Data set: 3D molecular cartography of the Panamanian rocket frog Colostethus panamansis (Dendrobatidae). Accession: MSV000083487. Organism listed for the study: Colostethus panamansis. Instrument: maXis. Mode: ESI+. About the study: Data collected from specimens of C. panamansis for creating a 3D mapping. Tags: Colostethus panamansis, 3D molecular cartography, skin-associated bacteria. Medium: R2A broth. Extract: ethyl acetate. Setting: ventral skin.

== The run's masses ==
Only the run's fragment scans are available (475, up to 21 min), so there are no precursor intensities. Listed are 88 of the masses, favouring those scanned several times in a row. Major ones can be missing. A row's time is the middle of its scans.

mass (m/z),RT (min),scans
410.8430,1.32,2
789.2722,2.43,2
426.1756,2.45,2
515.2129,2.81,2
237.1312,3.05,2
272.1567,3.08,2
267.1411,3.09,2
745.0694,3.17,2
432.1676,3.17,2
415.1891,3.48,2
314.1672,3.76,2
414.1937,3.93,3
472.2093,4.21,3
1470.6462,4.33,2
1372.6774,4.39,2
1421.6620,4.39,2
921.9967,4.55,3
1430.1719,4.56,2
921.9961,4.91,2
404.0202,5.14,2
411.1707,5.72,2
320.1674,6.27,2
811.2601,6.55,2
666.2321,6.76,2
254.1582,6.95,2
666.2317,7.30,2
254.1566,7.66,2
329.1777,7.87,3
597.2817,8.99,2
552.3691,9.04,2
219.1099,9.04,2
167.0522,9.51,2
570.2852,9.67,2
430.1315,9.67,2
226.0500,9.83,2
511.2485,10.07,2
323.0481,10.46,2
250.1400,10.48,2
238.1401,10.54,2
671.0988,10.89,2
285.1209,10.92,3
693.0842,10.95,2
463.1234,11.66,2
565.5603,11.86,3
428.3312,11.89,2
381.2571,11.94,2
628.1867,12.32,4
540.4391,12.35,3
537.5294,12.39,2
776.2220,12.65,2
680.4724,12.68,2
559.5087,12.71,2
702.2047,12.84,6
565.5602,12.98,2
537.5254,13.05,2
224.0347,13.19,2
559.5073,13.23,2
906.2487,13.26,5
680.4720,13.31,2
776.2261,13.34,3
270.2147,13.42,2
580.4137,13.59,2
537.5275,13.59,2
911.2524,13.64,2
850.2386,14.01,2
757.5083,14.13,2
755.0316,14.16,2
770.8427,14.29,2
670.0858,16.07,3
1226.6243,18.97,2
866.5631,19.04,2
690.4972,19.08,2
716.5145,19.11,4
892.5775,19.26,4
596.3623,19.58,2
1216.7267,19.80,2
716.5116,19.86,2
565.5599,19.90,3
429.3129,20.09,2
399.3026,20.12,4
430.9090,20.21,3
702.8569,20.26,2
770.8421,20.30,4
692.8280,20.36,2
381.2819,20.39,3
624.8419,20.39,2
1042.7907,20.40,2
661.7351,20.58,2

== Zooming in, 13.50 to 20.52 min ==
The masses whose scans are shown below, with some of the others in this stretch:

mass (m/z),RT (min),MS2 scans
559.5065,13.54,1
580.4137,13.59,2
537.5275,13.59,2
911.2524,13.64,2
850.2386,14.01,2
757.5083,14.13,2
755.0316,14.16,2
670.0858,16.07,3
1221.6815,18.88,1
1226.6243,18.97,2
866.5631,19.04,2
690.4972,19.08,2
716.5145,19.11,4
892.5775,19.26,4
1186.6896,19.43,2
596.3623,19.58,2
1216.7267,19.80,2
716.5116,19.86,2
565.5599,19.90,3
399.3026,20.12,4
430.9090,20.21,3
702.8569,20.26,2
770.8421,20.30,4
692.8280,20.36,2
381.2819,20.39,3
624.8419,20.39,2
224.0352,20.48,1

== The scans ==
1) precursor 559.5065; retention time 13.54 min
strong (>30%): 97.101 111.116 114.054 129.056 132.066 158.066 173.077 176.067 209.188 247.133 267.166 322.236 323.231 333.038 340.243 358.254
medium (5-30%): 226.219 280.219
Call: Fragments with one fitting formula: 111.116 C8H15+, 97.101 C7H13+.

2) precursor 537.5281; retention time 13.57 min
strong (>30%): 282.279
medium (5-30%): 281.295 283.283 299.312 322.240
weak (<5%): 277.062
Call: [M+H]+ of C34H68N2O2; a weak lead is N-[2-(hexadecanoylamino)ethyl]hexadecanamide, CCCCCCCCCCCCCCCC(=O)NCCNC(=O)CCCCCCCCCCCCCCC or something close to it. Estimated probability 0.52.
Possible structures for C34H68N2O2 [M+H]+ (probability): N-[2-(hexadecanoylamino)ethyl]hexadecanamide, CCCCCCCCCCCCCCCC(=O)NCCNC(=O)CCCCCCCCCCCCCCC 49% | not listed 51%
Fragment ions: 281.295 C18H37N2+ | 282.279 C18H36NO+

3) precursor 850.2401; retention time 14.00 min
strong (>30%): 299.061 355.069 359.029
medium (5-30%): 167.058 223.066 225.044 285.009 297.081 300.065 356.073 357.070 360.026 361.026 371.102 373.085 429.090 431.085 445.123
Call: Reads as siloxane background ion. Estimated probability 0.95.

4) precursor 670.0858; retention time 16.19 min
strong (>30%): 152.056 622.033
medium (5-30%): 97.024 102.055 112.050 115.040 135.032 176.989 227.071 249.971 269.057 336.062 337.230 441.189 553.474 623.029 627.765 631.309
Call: Ion formula probably C19H26N7O16P2+. This scan alone may not settle the call. Estimated probability 0.68.
Possible structures for C19H25N7O16P2 [M+H]+ (probability): Nc1nc2c(ncn2C2OC(CO)C(OP(=O)(O)OCC3OC(n4ccc(=O)[nH]c4=O)C(O)C3OP(=O)(O)O)C2O)c(=O)[nH]1 24% | Nc1nc2c(ncn2C2OC(COP(=O)(O)O)C(O)C2OP(=O)(O)OCC2OC(n3ccc(=O)[nH]c3=O)C(O)C2O)c(=O)[nH]1 4% | Nc1nc2c(ncn2C2OC(COP(=O)(O)O)C(OP(=O)(O)OCC3OC(n4ccc(=O)[nH]c4=O)C(O)C3O)C2O)c(=O)[nH]1 3% | not listed 69%
Fragment ions: 102.055 C4H8NO2+ | 112.050 C4H6N3O+ | 622.033 C17H18N7O15P2+

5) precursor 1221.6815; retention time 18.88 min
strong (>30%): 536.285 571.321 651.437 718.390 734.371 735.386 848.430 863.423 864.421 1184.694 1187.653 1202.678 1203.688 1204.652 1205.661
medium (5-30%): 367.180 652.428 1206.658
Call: Mass differences fit NH3 to 1204.652.

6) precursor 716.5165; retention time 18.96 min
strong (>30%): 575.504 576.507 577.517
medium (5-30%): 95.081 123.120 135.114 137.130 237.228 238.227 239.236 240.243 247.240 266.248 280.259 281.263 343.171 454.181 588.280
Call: Likely the lipid PE 34:2 (C39H74NO8P, [M+H]+). Estimated probability 0.75.
Fragment ions: 239.236 C16H31O+ | 247.240 C18H31+ | 266.248 C17H32NO+ | 575.504 C37H67O4+ loss of C2H8NO4P | 576.507 C33H71NO4P+ loss of C6H4O4

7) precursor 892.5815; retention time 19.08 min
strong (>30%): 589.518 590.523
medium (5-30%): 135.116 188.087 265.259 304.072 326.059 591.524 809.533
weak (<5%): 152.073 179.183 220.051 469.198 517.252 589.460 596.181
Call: Ion formula probably C46H87NO13P+. This scan alone may not settle the call. Estimated probability 0.58.
Fragment ions: 135.116 C10H15+ | 304.072 C15H15NO4P+ | 589.460 C33H66O6P+

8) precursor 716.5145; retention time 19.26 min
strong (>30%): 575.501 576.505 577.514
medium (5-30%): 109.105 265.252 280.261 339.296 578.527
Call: Ion formula probably C39H75NO8P+. This scan alone may not settle the call. Estimated probability 0.69.
Fragment ions: 265.252 C18H33O+ | 280.261 C18H34NO+ | 575.501 C37H67O4+ loss of C2H8NO4P

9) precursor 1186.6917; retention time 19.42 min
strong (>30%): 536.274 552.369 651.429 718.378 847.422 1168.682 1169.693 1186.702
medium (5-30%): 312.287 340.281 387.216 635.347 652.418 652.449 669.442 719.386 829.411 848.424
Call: Mass differences fit H2O to 1168.682.

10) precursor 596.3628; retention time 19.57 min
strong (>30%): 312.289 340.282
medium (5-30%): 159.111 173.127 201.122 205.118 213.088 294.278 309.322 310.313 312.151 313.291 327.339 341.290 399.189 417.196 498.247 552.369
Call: Mass differences fit CO2 to 552.369.

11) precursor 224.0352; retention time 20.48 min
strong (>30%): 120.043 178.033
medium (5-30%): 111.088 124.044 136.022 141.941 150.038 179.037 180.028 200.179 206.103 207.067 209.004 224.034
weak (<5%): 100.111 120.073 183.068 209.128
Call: Tentative formulas, best first: C10H10NO3S+ 0.13.

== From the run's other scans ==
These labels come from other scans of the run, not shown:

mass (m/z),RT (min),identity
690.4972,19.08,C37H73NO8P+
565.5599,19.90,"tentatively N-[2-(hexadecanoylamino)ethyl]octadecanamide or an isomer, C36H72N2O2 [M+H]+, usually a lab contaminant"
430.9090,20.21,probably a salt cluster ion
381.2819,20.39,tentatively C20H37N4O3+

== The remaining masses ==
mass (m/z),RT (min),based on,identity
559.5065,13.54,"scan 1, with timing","probably [M+Na]+ of the molecule that gives 537.5275 (tentatively N-[2-(hexadecanoylamino)ethyl]hexadecanamide or an isomer), usually a lab contaminant"
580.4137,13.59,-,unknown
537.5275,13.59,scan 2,"tentatively N-[2-(hexadecanoylamino)ethyl]hexadecanamide or an isomer, C34H68N2O2 [M+H]+, usually a lab contaminant"
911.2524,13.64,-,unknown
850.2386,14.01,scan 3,probably a siloxane background ion
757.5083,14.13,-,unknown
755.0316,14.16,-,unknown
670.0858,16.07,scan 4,tentatively C19H26N7O16P2+
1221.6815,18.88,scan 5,unknown
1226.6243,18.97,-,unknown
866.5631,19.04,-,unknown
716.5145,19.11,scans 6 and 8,"likely PE 34:2, C39H74NO8P [M+H]+"
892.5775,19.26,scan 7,tentatively C46H87NO13P+
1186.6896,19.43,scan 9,unknown
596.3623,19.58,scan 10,unknown
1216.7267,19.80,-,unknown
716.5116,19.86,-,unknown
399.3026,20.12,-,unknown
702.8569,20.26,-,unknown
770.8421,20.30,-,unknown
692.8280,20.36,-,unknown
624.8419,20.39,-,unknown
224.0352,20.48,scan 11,unknown

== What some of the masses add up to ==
- At 13.59 min, 2 masses probably come from one molecule, tentatively N-[2-(hexadecanoylamino)ethyl]hexadecanamide or an isomer (C34H68N2O2), usually a lab contaminant: 537.5275 [M+H]+ and 559.5065 [M+Na]+.